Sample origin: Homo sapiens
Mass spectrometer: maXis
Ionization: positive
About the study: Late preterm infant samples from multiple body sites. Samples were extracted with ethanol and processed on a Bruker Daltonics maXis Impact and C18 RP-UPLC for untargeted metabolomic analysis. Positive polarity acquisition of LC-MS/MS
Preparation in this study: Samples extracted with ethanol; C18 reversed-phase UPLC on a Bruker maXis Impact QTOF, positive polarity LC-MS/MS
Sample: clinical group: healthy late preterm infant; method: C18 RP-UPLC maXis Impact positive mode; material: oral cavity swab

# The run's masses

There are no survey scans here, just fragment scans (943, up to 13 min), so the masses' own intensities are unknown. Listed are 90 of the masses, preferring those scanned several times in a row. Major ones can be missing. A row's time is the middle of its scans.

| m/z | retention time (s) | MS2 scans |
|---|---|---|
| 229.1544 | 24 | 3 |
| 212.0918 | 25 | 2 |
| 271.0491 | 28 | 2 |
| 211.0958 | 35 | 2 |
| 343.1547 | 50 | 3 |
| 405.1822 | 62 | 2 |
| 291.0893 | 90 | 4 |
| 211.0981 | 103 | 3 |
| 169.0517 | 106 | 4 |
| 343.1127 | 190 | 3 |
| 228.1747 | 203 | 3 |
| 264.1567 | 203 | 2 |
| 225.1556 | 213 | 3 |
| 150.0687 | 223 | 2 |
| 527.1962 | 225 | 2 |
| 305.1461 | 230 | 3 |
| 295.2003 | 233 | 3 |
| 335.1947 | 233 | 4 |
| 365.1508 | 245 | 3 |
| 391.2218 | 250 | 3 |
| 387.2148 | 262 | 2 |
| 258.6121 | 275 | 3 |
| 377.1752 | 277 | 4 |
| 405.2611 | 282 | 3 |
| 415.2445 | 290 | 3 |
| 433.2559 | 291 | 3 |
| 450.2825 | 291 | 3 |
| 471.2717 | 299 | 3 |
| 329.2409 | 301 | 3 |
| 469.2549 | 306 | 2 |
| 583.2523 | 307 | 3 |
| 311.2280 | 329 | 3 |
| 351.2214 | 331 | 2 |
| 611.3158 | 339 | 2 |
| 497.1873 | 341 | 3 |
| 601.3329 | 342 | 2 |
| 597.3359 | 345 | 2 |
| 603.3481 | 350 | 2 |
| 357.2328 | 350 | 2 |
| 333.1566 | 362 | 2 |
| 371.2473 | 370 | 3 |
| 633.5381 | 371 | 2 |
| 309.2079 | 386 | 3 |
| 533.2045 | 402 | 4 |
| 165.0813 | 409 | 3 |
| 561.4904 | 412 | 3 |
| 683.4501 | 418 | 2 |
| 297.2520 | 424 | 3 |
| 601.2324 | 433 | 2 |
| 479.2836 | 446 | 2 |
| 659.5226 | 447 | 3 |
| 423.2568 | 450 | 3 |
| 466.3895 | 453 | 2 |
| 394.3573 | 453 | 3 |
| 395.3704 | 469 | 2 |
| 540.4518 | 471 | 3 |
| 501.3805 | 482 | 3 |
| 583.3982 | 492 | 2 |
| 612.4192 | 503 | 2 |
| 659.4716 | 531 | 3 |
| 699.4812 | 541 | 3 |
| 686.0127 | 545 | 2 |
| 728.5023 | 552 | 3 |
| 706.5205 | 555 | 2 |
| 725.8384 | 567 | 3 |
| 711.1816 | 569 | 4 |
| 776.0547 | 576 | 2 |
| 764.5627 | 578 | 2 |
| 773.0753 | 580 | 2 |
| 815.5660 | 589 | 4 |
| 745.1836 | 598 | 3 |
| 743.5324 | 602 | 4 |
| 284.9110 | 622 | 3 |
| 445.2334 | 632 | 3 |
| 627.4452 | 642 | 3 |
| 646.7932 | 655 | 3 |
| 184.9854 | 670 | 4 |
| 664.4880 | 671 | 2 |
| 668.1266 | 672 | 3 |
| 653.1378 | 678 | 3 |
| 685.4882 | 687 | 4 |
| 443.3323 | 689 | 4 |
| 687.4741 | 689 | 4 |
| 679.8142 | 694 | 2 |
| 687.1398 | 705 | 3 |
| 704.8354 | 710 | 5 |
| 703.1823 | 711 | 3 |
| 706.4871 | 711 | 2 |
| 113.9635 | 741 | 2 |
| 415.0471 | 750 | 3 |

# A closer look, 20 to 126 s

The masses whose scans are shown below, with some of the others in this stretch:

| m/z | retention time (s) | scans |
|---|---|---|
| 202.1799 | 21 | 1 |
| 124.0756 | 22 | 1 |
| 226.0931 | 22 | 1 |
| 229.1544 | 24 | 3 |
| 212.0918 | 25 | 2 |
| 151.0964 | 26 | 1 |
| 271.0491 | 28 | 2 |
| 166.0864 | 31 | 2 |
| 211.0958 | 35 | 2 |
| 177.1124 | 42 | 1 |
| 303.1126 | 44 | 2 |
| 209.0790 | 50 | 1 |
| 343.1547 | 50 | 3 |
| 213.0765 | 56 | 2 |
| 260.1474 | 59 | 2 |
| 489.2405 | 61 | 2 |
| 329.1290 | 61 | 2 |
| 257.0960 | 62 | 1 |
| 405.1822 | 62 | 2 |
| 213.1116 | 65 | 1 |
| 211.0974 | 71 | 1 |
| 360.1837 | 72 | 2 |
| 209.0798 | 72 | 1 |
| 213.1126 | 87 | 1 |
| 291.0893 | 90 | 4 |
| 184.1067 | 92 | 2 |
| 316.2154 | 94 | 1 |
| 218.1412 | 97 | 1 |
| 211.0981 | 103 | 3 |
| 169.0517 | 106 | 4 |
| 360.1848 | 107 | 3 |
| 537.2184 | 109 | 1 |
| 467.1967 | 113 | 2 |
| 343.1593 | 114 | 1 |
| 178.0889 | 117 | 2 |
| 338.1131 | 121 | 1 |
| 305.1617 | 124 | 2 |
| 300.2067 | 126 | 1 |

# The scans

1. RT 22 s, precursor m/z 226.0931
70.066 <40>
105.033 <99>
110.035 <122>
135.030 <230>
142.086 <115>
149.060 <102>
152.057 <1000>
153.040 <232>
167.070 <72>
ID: Neutral losses: C3H9NO2 to 135.030. Assigned ions: 153.040 C5H5N4O2+, 152.057 C5H6N5O+, 135.030 C5H3N4O+. [M+H]+ of C8H11N5O3, probably Acyclovir, Nc1nc(O)c2ncn(COCCO)c2n1.
Possible structures for C8H11N5O3 [M+H]+ (probability):
- Acyclovir, Nc1nc(O)c2ncn(COCCO)c2n1: 0.89
- not listed: 0.11

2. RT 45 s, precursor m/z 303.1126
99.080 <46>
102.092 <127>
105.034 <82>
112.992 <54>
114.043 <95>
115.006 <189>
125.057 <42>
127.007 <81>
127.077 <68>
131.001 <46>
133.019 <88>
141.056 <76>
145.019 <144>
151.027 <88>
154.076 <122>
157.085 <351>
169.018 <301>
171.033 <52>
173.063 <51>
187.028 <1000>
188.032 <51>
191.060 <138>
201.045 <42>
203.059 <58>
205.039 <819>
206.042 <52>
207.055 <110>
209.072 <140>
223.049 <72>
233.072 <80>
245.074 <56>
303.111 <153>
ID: Ranked ion formulas (unconfirmed): C16H16FN2O3+, score 0.59; C11H19N4O4S+, score 0.11. Top candidate: [M+H]+ of C16H15FN2O3. Under C16H16FN2O3+: fragment formulas: 157.085 C8H13O3+, 141.056 C7H9O3+.

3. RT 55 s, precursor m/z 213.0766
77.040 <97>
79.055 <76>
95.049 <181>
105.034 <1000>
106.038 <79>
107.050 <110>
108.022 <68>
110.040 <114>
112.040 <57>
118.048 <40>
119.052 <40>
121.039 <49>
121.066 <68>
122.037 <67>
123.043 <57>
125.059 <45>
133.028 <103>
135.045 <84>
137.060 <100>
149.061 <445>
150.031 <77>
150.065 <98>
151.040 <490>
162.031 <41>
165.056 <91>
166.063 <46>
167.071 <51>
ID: Neutral losses: CH2O2 + H2O to 149.061. Fragments: 151.040 C8H7O3+, 149.061 C9H9O2+, 105.034 C7H5O+. Likely formula C10H12O5 ([M+H]+, ion C10H13O5+).

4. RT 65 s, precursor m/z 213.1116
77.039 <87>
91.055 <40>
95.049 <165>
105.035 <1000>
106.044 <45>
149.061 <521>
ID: Ranked ion formulas (unconfirmed): C11H17O4+, score 0.66. Top candidate: [M+H]+ of C11H16O4. Under C11H17O4+: peaks explained: 149.061 C9H9O2+, 105.035 C7H5O+.

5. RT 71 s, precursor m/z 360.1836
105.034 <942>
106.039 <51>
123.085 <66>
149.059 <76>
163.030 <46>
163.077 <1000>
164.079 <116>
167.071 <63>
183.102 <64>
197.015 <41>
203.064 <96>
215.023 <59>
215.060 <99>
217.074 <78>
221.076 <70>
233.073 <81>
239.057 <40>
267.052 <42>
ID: [M+NH4]+ of C20H22O5; best candidate, uncertain: Di(propylene glycol) dibenzoate, CC(COCC(C)OC(=O)c1ccccc1)OC(=O)c1ccccc1. Class: Benzene and substituted derivatives.
Possible structures for C20H22O5 [M+NH4]+ (probability):
- Di(propylene glycol) dibenzoate, CC(COCC(C)OC(=O)c1ccccc1)OC(=O)c1ccccc1: 0.60
- 2-(2-benzoyloxypropoxy)propyl benzoate, CC(COC(=O)c1ccccc1)OCC(C)OC(=O)c1ccccc1: 0.14
- 2-(1-benzoyloxypropan-2-yloxy)propyl benzoate, CC(COC(=O)c1ccccc1)OC(C)COC(=O)c1ccccc1: 0.06
- 3-(3-benzoyloxypropoxy)propyl benzoate, O=C(OCCCOCCCOC(=O)c1ccccc1)c1ccccc1: 0.04
- not listed: 0.16

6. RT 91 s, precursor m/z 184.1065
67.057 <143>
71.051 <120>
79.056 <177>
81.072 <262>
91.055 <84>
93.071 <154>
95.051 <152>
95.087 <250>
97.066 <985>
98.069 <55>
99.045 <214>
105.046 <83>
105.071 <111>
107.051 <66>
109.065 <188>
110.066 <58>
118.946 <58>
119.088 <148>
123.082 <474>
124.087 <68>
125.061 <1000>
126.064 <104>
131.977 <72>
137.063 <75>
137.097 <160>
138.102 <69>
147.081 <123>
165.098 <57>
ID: Tentative composition C10H15O3+. What was isolated is the M+1 isotope of that ion.

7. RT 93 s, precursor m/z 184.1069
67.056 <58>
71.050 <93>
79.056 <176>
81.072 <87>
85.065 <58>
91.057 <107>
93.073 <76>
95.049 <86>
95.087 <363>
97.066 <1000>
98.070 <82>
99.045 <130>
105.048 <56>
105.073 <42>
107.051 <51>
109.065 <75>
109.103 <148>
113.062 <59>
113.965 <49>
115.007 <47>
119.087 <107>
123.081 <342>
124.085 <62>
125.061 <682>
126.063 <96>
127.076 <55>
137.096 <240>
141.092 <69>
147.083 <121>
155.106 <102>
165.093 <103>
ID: Tentative composition C10H15O3+. What was isolated is the M+1 isotope of that ion.

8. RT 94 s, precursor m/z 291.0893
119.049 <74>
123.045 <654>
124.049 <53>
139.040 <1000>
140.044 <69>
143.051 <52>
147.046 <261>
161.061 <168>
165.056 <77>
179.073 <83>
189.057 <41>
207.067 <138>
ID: Peaks explained: 207.067 C11H11O4+, 179.073 C10H11O3+, 161.061 C10H9O2+, 147.046 C9H7O2+, 139.040 C7H7O3+, 123.045 C7H7O2+. [M+H]+ of C15H14O6, probably epicatechin, Oc1cc(O)c2c(c1)OC(c1ccc(O)c(O)c1)C(O)C2.
Possible structures for C15H14O6 [M+H]+ (probability):
- epicatechin, Oc1cc(O)c2c(c1)OC(c1ccc(O)c(O)c1)C(O)C2: 0.82
- not listed: 0.18

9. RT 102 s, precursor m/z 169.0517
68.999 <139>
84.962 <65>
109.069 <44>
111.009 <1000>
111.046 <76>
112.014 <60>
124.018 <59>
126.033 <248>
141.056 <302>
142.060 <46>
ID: Neutral losses: CO to 141.056. Assigned ions: 141.056 C7H9O3+, 111.046 C6H7O2+, 111.009 C5H3O3+, 68.999 C3HO2+. [M+H]+ of C8H8O4; best candidate, uncertain: 2,6-Dimethoxyquinone, COC1=CC(=O)C=C(OC)C1=O.
Possible structures for C8H8O4 [M+H]+ (probability):
- 2,6-Dimethoxyquinone, COC1=CC(=O)C=C(OC)C1=O: 0.60
- 2,5-Dimethoxy-1,4-benzoquinone, COC1=CC(=O)C(OC)=CC1=O: 0.14
- 4,5-dimethoxycyclohexa-3,5-diene-1,2-dione, COC1=CC(=O)C(=O)C=C1OC: 0.05
- 3,5-dimethoxycyclohexa-3,5-diene-1,2-dione, COC1=CC(=O)C(=O)C(OC)=C1: 0.04
- not listed: 0.17

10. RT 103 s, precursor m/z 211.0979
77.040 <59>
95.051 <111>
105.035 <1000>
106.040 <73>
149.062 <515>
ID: Assigned product ions: 149.062 C9H9O2+, 105.035 C7H5O+, 95.051 C6H7O+. [M+H]+ of C11H14O4, probably 2-(2-Hydroxyethoxy)ethyl benzoate, O=C(OCCOCCO)c1ccccc1. Class: Benzene and substituted derivatives.
Possible structures for C11H14O4 [M+H]+ (probability):
- 2-(2-Hydroxyethoxy)ethyl benzoate, O=C(OCCOCCO)c1ccccc1: 0.75
- not listed: 0.25

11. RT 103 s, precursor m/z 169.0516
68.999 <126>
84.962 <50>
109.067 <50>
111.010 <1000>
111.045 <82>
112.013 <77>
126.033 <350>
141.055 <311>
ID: Assigned ions: 141.055 C7H9O3+, 111.045 C6H7O2+, 111.010 C5H3O3+. [M+H]+ of C8H8O4; best candidate, uncertain: 2,6-Dimethoxyquinone, COC1=CC(=O)C=C(OC)C1=O. Class: Organooxygen compounds.
Possible structures for C8H8O4 [M+H]+ (probability):
- 2,6-Dimethoxyquinone, COC1=CC(=O)C=C(OC)C1=O: 0.60
- 2,5-Dimethoxy-1,4-benzoquinone, COC1=CC(=O)C(OC)=CC1=O: 0.14
- 4,5-dimethoxycyclohexa-3,5-diene-1,2-dione, COC1=CC(=O)C(=O)C=C1OC: 0.05
- 3,5-dimethoxycyclohexa-3,5-diene-1,2-dione, COC1=CC(=O)C(=O)C(OC)=C1: 0.04
- not listed: 0.17

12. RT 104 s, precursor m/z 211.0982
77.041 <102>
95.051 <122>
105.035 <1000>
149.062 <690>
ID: Peaks explained: 105.035 C7H5O+, 95.051 C6H7O+. [M+H]+ of C11H14O4, probably 2-(2-Hydroxyethoxy)ethyl benzoate, O=C(OCCOCCO)c1ccccc1.
Possible structures for C11H14O4 [M+H]+ (probability):
- 2-(2-Hydroxyethoxy)ethyl benzoate, O=C(OCCOCCO)c1ccccc1: 0.75
- not listed: 0.25

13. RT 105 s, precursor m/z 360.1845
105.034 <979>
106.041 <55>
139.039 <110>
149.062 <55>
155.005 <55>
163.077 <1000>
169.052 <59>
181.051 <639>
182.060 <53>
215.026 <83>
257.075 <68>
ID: Peaks explained: 181.051 C9H9O4+, 163.077 C10H11O2+, 139.039 C7H7O3+, 105.034 C7H5O+. [M+NH4]+ of C20H22O5; best candidate, uncertain: Di(propylene glycol) dibenzoate, CC(COCC(C)OC(=O)c1ccccc1)OC(=O)c1ccccc1. Class: Benzene and substituted derivatives.
Possible structures for C20H22O5 [M+NH4]+ (probability):
- Di(propylene glycol) dibenzoate, CC(COCC(C)OC(=O)c1ccccc1)OC(=O)c1ccccc1: 0.59
- 2-(2-benzoyloxypropoxy)propyl benzoate, CC(COC(=O)c1ccccc1)OCC(C)OC(=O)c1ccccc1: 0.14
- 2-(1-benzoyloxypropan-2-yloxy)propyl benzoate, CC(COC(=O)c1ccccc1)OC(C)COC(=O)c1ccccc1: 0.06
- 3-(3-benzoyloxypropoxy)propyl benzoate, O=C(OCCCOCCCOC(=O)c1ccccc1)c1ccccc1: 0.04
- not listed: 0.17

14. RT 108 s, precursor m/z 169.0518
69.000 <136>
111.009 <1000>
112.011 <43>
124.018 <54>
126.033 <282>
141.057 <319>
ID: Neutral losses: CO to 141.057. Peaks explained: 141.057 C7H9O3+, 111.009 C5H3O3+. [M+H]+ of C8H8O4; best candidate, uncertain: 2,6-Dimethoxyquinone, COC1=CC(=O)C=C(OC)C1=O. Class: Organooxygen compounds.
Possible structures for C8H8O4 [M+H]+ (probability):
- 2,6-Dimethoxyquinone, COC1=CC(=O)C=C(OC)C1=O: 0.60
- 2,5-Dimethoxy-1,4-benzoquinone, COC1=CC(=O)C(OC)=CC1=O: 0.14
- 4,5-dimethoxycyclohexa-3,5-diene-1,2-dione, COC1=CC(=O)C(=O)C=C1OC: 0.05
- 3,5-dimethoxycyclohexa-3,5-diene-1,2-dione, COC1=CC(=O)C(=O)C(OC)=C1: 0.04
- not listed: 0.17

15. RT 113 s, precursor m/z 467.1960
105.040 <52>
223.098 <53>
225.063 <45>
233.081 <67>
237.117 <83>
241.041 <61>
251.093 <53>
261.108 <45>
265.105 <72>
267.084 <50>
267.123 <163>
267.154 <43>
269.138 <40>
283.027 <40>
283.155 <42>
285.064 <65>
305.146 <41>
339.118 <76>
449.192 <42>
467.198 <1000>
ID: Neutral losses: C6H10O5 to 305.146. Tentative composition C20H32N2NaO9+. Another ion of the same compound would help confirm this.

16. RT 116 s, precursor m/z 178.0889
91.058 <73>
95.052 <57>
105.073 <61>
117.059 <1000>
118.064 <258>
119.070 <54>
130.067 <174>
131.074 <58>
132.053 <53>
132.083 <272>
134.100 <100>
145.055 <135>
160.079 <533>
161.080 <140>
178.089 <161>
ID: Neutral losses: H2O to 160.079, CO2 to 134.100, CH2O2 to 132.083.

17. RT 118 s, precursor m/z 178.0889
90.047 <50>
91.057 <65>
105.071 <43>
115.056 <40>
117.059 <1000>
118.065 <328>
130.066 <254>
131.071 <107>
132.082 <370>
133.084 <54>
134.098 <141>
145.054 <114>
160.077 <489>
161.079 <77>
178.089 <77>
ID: Neutral losses: H2O to 160.077, CO2 to 134.098.

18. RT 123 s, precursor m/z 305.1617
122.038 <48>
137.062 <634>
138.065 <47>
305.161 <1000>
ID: Ranked ion formulas (unconfirmed): C15H21N4O3+, score 0.34.

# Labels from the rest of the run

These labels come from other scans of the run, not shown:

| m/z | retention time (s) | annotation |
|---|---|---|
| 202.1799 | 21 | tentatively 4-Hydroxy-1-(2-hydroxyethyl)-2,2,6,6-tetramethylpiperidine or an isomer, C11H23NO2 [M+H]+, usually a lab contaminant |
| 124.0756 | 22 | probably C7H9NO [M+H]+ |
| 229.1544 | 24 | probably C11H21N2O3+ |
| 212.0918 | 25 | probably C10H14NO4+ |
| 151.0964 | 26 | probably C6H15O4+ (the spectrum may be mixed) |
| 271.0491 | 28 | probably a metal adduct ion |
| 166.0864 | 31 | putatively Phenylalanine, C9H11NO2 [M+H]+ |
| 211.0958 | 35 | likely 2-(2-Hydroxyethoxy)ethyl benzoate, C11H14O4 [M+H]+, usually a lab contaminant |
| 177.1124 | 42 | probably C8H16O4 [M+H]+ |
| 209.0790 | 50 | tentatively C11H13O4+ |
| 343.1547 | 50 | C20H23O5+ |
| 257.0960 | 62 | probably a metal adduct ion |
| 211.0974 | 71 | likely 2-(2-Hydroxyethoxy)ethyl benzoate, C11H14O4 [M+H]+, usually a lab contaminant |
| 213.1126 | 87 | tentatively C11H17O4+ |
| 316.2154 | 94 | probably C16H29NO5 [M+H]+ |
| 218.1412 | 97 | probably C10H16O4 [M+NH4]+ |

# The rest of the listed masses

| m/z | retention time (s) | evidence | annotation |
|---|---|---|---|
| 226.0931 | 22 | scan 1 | likely Acyclovir, C8H11N5O3 [M+H]+ |
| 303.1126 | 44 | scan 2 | unknown |
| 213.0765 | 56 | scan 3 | probably C10H12O5 [M+H]+ |
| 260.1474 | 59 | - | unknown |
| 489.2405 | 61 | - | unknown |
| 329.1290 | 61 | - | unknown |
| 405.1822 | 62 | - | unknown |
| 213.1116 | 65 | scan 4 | unknown |
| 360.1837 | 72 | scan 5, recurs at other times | tentatively Di(propylene glycol) dibenzoate, C20H22O5 [M+NH4]+, usually a lab contaminant (perhaps background, or a peak's tail) |
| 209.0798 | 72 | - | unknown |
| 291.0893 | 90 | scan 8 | likely epicatechin, C15H14O6 [M+H]+ |
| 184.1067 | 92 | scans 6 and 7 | perhaps an isotope peak of C10H15O3+ |
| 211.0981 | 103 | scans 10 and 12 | likely 2-(2-Hydroxyethoxy)ethyl benzoate, C11H14O4 [M+H]+, usually a lab contaminant |
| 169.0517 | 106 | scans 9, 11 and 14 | tentatively 2,6-Dimethoxyquinone, C8H8O4 [M+H]+ |
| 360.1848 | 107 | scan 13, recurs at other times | tentatively Di(propylene glycol) dibenzoate, C20H22O5 [M+NH4]+, usually a lab contaminant (perhaps background, or a peak's tail) |
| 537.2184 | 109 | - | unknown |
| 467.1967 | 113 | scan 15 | tentatively C20H32N2NaO9+ |
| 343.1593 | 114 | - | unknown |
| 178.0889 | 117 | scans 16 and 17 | unknown |
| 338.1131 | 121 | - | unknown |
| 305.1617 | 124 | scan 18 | unknown |
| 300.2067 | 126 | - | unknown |